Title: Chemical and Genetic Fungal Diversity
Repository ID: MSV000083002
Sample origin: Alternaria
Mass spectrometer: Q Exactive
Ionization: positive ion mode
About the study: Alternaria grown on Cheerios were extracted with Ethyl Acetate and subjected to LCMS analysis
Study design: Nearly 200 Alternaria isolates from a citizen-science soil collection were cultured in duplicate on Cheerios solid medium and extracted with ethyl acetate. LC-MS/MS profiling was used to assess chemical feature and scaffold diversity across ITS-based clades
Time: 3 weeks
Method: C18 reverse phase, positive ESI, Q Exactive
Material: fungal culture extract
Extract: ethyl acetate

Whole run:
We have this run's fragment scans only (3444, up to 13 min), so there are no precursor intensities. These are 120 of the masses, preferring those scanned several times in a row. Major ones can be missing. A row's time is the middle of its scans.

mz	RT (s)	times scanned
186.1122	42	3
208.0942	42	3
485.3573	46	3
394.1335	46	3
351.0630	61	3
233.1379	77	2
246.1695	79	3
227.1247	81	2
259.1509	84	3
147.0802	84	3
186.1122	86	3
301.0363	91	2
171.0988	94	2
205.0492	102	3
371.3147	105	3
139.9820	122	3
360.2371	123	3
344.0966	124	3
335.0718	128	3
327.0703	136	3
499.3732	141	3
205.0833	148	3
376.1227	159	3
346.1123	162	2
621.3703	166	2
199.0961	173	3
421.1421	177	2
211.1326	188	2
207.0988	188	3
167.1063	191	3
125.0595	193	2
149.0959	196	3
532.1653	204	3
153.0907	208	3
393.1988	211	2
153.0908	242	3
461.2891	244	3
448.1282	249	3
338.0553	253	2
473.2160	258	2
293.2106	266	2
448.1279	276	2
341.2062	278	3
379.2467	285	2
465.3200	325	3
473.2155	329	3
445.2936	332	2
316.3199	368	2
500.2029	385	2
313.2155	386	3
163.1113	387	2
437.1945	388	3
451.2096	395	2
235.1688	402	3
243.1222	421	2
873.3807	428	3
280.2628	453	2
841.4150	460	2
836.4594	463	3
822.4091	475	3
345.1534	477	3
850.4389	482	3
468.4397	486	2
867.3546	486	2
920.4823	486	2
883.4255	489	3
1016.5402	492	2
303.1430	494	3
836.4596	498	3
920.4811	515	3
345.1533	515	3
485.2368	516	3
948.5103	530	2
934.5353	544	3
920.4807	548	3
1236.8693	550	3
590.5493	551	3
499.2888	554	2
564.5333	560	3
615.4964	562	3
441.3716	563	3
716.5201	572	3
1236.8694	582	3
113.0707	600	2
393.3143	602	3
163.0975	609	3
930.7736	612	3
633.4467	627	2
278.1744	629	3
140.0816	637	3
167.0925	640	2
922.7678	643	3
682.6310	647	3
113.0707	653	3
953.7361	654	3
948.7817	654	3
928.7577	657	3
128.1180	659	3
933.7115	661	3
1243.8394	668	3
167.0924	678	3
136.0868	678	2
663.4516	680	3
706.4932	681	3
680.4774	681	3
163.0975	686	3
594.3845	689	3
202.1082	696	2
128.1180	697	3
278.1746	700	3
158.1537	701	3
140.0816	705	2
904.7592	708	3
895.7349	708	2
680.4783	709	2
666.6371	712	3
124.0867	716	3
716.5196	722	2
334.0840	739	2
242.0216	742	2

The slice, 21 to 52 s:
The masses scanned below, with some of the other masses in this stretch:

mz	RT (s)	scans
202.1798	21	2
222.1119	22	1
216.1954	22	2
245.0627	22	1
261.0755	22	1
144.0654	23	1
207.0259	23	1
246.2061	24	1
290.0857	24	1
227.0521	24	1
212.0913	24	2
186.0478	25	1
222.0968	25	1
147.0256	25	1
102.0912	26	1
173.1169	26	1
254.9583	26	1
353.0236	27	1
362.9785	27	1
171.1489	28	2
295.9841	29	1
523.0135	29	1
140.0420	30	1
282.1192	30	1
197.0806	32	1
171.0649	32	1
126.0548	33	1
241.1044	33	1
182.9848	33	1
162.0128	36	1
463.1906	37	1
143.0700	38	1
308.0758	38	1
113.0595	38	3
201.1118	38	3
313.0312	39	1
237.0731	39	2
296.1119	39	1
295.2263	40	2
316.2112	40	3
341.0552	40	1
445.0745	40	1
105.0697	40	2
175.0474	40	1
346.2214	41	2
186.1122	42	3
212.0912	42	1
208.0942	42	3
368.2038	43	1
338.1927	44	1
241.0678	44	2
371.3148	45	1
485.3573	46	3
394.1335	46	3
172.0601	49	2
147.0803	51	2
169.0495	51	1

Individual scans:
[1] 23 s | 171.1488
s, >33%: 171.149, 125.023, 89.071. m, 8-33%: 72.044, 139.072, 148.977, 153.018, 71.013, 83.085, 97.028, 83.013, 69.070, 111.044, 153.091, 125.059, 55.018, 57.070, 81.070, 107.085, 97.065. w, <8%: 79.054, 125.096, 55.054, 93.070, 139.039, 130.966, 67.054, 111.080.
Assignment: Ion formula probably C9H19N2O+.

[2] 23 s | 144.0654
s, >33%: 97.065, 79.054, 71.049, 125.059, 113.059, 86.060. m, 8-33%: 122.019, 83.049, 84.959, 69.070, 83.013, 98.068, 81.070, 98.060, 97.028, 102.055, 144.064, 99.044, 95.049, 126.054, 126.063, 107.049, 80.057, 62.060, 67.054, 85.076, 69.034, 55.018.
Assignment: The ion is C6H10NO3+.

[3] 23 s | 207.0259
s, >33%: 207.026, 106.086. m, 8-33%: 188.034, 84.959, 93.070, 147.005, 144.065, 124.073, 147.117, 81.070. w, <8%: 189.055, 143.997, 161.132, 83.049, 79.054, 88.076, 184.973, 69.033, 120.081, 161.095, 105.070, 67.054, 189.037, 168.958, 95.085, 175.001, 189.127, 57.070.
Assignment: The ion is C8H8NaO5+. Another ion of the same compound would help confirm this.

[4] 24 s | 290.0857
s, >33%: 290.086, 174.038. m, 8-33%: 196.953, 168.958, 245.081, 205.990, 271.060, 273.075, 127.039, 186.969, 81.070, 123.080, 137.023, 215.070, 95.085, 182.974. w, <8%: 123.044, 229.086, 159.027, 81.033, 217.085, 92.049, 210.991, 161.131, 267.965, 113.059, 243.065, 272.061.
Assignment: Probably not a sample metabolite as such: calcium adduct ion, CaC11H22O4S+.

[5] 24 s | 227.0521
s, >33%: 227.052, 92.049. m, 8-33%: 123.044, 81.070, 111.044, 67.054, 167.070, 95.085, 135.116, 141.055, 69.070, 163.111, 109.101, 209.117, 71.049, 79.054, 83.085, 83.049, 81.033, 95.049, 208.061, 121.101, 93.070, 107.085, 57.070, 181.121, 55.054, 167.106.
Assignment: The ion is C8H12NaO6+. Another ion of the same compound would help confirm this.
Fragment ions: 227.052 precursor | 141.055 C7H9O3+ loss of CH3NaO3 | 123.044 C7H7O2+ | 111.044 C6H7O2+ | 95.049 C6H7O+ | 83.049 C5H7O+ | 81.070 C6H9+ | 81.033 C5H5O+ | 79.054 C6H7+ | 71.049 C4H7O+ | 69.070 C5H9+ | 67.054 C5H7+ | 57.070 C4H9+ | 55.054 C4H7+

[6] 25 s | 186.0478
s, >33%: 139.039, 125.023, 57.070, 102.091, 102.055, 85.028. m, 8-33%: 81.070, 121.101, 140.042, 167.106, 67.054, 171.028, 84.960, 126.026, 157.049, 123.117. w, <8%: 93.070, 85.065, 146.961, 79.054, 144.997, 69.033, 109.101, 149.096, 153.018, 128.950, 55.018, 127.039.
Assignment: Not annotated.

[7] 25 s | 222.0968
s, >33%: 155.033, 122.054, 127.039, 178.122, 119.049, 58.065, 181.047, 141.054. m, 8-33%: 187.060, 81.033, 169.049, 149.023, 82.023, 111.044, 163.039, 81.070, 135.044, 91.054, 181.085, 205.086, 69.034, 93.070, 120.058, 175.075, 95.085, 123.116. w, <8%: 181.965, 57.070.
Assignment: The ion is C8H16NO6+.
Fragment ions: 187.060 C8H11O5+ loss of H2O + NH3 | 169.049 C8H9O4+ loss of 2 H2O + NH3 | 155.033 C7H7O4+ | 141.054 C7H9O3+ | 127.039 C6H7O3+ | 111.044 C6H7O2+ | 95.085 C7H11+ | 93.070 C7H9+ | 91.054 C7H7+ | 81.070 C6H9+ | 81.033 C5H5O+ | 69.034 C4H5O+ | 58.065 C3H8N+ | 57.070 C4H9+

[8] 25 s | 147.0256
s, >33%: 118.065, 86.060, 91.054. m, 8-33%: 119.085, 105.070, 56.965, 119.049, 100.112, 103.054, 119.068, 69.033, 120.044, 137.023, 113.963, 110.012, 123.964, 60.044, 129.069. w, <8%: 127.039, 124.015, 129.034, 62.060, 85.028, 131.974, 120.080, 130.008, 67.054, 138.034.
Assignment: No confident match or formula.

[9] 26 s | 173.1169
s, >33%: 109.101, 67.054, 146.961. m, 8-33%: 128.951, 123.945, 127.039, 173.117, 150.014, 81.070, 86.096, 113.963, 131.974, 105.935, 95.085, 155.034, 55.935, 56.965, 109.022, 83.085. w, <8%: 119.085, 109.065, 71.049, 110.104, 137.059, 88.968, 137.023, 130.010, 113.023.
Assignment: Losses from the precursor: CH2O2 + H2O to 109.101. Fragments with one fitting formula: 109.101 C8H13+, 95.085 C7H11+, 83.085 C6H11+, 81.070 C6H9+, 71.049 C4H7O+, 67.054 C5H7+.

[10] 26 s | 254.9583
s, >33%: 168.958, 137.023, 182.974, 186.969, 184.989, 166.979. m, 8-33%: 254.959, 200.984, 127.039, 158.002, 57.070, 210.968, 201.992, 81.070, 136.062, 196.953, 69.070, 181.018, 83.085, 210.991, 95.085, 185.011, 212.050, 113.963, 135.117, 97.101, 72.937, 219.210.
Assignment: Probably not a sample metabolite as such: iron adduct ion, FeC8H7O6+.

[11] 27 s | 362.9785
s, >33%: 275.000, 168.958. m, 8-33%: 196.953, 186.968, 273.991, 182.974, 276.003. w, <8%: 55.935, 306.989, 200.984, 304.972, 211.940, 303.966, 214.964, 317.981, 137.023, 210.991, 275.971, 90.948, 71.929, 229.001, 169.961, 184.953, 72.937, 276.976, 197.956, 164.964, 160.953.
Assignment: Reads as inorganic or metal-containing ion.

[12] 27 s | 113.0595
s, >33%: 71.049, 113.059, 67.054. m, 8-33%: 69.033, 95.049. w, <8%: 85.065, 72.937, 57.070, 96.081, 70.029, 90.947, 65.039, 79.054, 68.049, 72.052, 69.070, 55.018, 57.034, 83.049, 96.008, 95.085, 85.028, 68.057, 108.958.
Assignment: The ion is C6H9O2+.
Fragment ions: 113.059 precursor | 95.049 C6H7O+ loss of H2O | 85.065 C5H9O+ loss of CO | 71.049 C4H7O+ loss of C2H2O | 69.033 C4H5O+ loss of C2H4O | 67.054 C5H7+ loss of CH2O2

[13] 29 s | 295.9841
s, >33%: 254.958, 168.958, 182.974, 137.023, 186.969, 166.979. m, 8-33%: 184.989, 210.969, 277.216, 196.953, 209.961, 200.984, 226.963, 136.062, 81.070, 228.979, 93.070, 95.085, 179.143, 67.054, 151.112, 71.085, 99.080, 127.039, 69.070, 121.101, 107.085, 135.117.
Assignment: Probably not a sample metabolite as such: iron adduct ion, FeC10H10NO6+.

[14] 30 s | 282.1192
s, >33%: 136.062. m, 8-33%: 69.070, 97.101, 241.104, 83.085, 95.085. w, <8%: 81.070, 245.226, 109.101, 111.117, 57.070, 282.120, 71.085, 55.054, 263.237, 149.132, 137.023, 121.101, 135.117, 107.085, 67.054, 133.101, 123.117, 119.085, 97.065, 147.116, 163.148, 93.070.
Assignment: C11H16N5O4+; most likely C11H15N5O4 as [M+H]+. No structure assigned.
Fragment ions: 282.120 precursor | 136.062 C5H6N5+ | 111.117 C8H15+ | 109.101 C8H13+ | 97.101 C7H13+ | 95.085 C7H11+ | 83.085 C6H11+ | 81.070 C6H9+ | 71.085 C5H11+ | 69.070 C5H9+ | 57.070 C4H9+ | 55.054 C4H7+
Chance of each structure: 3'-O-Methyladenosine, COC1C(CO)OC(n2cnc3c(N)ncnc32)C1O as [M+H]+ 0.09 | 5'-O-methyladenosine, COCC1OC([n+]2cnc3c(N)[nH]cnc2-3)C(O)C1O as [M]+ 0.07 | CC1(O)C(CO)OC(n2cnc3c(N)ncnc32)C1O as [M+H]+ 0.05 | something else 0.79

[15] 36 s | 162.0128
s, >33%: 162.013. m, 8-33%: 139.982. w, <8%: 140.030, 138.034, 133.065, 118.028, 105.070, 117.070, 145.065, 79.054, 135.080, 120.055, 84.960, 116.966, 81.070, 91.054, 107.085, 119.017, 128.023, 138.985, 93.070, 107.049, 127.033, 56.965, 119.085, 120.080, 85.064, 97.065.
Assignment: Unknown.

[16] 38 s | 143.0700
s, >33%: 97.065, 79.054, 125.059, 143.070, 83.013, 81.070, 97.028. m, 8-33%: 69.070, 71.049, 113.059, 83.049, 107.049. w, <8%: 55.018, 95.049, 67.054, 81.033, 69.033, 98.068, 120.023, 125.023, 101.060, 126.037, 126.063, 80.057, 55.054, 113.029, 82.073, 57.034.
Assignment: C7H11O3+; most likely C7H10O3 as [M+H]+. No structure assigned.
Fragment ions: 143.070 precursor | 125.059 C7H9O2+ loss of H2O | 113.059 C6H9O2+ loss of CH2O | 107.049 C7H7O+ loss of 2 H2O | 101.060 C5H9O2+ loss of C2H2O | 97.065 C6H9O+ loss of CH2O2 | 97.028 C5H5O2+ loss of C2H6O | 95.049 C6H7O+ loss of CH4O2 | 83.049 C5H7O+ loss of C2H4O2 | 83.013 C4H3O2+ loss of C3H8O | 81.070 C6H9+ loss of CH2O3 | 81.033 C5H5O+ loss of C2H6O2 | 79.054 C6H7+ loss of CH2O2 + H2O | 71.049 C4H7O+ loss of C3H4O2 | 69.070 C5H9+ loss of C2H2O3 | 69.033 C4H5O+ loss of C3H6O2 | 67.054 C5H7+ loss of C2H4O3 | 55.018 C3H3O+ loss of C4H8O2

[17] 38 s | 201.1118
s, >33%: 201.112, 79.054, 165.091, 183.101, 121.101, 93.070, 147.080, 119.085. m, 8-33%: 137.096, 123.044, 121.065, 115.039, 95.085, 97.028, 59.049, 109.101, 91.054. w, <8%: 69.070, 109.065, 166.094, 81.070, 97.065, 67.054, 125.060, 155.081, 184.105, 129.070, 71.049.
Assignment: The ion is C10H17O4+.
Fragment ions: 201.112 precursor | 183.101 C10H15O3+ loss of H2O | 165.091 C10H13O2+ loss of 2 H2O | 147.080 C10H11O+ loss of 3 H2O | 137.096 C9H13O+ loss of CH2O2 + H2O | 129.070 C10H9+ | 125.060 C7H9O2+ loss of C3H8O2 | 123.044 C7H7O2+ | 121.101 C9H13+ loss of CH4O4 | 121.065 C8H9O+ | 119.085 C9H11+ | 115.039 C5H7O3+ loss of C5H10O | 109.101 C8H13+ loss of C2H4O4 | 109.065 C7H9O+ loss of C3H8O3 | 97.065 C6H9O+ | 97.028 C5H5O2+ | 95.085 C7H11+ | 93.070 C7H9+ | 91.054 C7H7+ | 81.070 C6H9+ | 79.054 C6H7+ | 69.070 C5H9+ | 67.054 C5H7+ | 59.049 C3H7O+

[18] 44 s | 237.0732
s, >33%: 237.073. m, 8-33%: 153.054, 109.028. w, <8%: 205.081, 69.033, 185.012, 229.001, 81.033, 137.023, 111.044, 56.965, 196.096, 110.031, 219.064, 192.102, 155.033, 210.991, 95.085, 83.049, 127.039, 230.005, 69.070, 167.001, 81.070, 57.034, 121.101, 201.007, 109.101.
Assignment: C10H14NaO5+; most likely C10H14O5 as [M+Na]+. No structure assigned. This scan alone may not settle the call.
Fragment ions: 237.073 precursor | 155.033 C7H7O4+ loss of C3H7NaO | 153.054 C8H9O3+ loss of C2H5NaO2 | 137.023 C7H5O3+ | 127.039 C6H7O3+ | 111.044 C6H7O2+ | 109.101 C8H13+ | 109.028 C6H5O2+ | 95.085 C7H11+ | 83.049 C5H7O+ | 81.070 C6H9+ | 81.033 C5H5O+ | 69.070 C5H9+ | 69.033 C4H5O+ | 57.034 C3H5O+

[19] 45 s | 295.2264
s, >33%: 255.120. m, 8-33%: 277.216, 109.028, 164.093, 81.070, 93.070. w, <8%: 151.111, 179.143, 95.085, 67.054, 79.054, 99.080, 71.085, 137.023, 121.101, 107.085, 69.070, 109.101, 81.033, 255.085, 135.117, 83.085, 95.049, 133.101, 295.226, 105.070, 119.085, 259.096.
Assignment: C18H31O3+; most likely C18H30O3 as [M+H]+. No structure assigned. Much of the strong signal is not assigned to this ion.

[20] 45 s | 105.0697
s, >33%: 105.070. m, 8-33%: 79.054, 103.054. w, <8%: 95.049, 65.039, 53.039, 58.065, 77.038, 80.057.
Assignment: The ion is C8H9+.
Fragment ions: 105.070 precursor | 79.054 C6H7+ loss of C2H2 | 65.039 C5H5+ loss of C3H4 | 53.039 C4H5+ loss of C4H4

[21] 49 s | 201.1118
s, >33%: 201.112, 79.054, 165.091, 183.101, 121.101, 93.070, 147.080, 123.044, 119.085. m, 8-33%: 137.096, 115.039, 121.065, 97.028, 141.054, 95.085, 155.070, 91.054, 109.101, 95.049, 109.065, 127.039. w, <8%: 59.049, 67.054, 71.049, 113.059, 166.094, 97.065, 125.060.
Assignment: The ion is C10H17O4+.
Fragment ions: 201.112 precursor | 183.101 C10H15O3+ loss of H2O | 165.091 C10H13O2+ loss of 2 H2O | 155.070 C8H11O3+ loss of C2H6O | 147.080 C10H11O+ loss of 3 H2O | 141.054 C7H9O3+ loss of C3H8O | 137.096 C9H13O+ loss of CH2O2 + H2O | 127.039 C6H7O3+ loss of C4H10O | 125.060 C7H9O2+ loss of C3H8O2 | 123.044 C7H7O2+ | 121.101 C9H13+ loss of CH4O4 | 121.065 C8H9O+ | 119.085 C9H11+ | 115.039 C5H7O3+ loss of C5H10O | 113.059 C6H9O2+ loss of C4H8O2 | 109.101 C8H13+ loss of C2H4O4 | 109.065 C7H9O+ loss of C3H8O3 | 97.065 C6H9O+ | 97.028 C5H5O2+ | 95.085 C7H11+ | 95.049 C6H7O+ | 93.070 C7H9+ | 91.054 C7H7+ | 79.054 C6H7+ | 71.049 C4H7O+ | 67.054 C5H7+ | 59.049 C3H7O+

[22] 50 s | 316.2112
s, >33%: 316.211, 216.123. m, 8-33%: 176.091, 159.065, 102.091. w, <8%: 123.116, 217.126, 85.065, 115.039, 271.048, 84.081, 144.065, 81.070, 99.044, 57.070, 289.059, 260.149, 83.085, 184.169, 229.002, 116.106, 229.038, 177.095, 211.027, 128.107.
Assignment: Tentatively COC(=O)CCC(=O)OCCN1C(C)(C)CC(O)CC1(C)C (C16H29NO5, [M+H]+).
Fragment ions: 316.211 precursor | 216.123 C10H18NO4+ | 176.091 C7H14NO4+ | 159.065 C7H11O4+ | 123.116 C9H15+ | 115.039 C5H7O3+ | 102.091 C5H12NO+ | 85.065 C5H9O+ | 84.081 C5H10N+
Chance of each structure for C16H29NO5 [M+H]+: COC(=O)CCC(=O)OCCN1C(C)(C)CC(O)CC1(C)C 0.65 | C=C(CC(=O)OC)OOCCN1C(C)(C)CC(O)CC1(C)C 0.06 | COC(=O)CCC(=O)OCCN1C(C)(C)CCC(O)C1(C)C 0.03 | something else 0.26

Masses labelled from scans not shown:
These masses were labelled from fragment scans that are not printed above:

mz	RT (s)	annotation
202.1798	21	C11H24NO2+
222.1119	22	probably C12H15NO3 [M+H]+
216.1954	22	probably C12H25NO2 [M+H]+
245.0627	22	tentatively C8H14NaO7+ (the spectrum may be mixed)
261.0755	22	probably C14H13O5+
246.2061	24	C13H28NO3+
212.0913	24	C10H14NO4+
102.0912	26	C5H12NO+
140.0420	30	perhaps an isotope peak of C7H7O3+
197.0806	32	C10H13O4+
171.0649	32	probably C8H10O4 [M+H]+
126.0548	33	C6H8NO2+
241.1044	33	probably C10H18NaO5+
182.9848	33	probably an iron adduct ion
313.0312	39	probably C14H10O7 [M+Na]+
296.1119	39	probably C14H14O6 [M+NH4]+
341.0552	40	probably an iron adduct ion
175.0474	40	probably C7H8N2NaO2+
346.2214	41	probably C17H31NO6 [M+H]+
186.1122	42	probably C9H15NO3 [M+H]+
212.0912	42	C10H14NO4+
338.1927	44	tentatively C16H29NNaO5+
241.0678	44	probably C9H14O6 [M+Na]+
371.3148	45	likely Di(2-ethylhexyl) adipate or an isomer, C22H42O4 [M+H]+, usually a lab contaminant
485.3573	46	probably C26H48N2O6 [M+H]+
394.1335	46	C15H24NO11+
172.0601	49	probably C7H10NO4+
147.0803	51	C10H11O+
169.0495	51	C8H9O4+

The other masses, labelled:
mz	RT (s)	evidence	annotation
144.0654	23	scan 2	probably C6H10NO3+
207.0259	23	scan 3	probably C8H8NaO5+
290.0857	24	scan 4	probably a calcium adduct ion
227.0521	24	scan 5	probably C8H12NaO6+
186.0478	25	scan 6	not assigned
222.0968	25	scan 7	C8H16NO6+
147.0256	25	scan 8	not assigned
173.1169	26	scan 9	not assigned
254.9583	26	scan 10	probably an iron adduct ion
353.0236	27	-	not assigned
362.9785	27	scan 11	probably an inorganic or metal-containing ion
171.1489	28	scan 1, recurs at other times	tentatively C9H19N2O+ (perhaps background, or a peak's tail)
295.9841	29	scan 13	probably an iron adduct ion
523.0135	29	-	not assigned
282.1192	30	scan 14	probably C11H15N5O4 [M+H]+
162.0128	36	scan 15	not assigned
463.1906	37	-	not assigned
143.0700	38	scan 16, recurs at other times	probably C7H10O3 [M+H]+ (perhaps background, or a peak's tail)
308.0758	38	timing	probably [M+NH4]+ of the molecule that gives 313.0312 (C14H10O7)
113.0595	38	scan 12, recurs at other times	C6H9O2+ (perhaps background, or a peak's tail)
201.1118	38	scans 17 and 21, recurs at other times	C10H17O4+ (perhaps background, or a peak's tail)
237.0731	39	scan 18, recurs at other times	probably C10H14O5 [M+Na]+ (perhaps background, or a peak's tail)
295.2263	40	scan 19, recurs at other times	probably C18H30O3 [M+H]+ (the spectrum may be mixed) (perhaps background, or a peak's tail)
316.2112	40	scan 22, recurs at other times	tentatively COC(=O)CCC(=O)OCCN1C(C)(C)CC(O)CC1(C)C, C16H29NO5 [M+H]+, usually a lab contaminant (perhaps background, or a peak's tail)
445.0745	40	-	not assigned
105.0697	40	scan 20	C8H9+
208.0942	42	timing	probably [M+Na]+ of the molecule that gives 186.1122 (C9H15NO3)
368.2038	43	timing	probably [M+Na]+ of the molecule that gives 346.2214 (C17H31NO6)

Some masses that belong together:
- At 39 s, 2 masses probably come from one molecule, C14H10O7: 313.0312 [M+Na]+ and 308.0758 [M+NH4]+.
- At 41 s, 2 masses probably come from one molecule, C17H31NO6: 346.2214 [M+H]+ and 368.2038 [M+Na]+.
- At 42 s, 2 masses probably come from one molecule, C9H15NO3: 186.1122 [M+H]+ and 208.0942 [M+Na]+.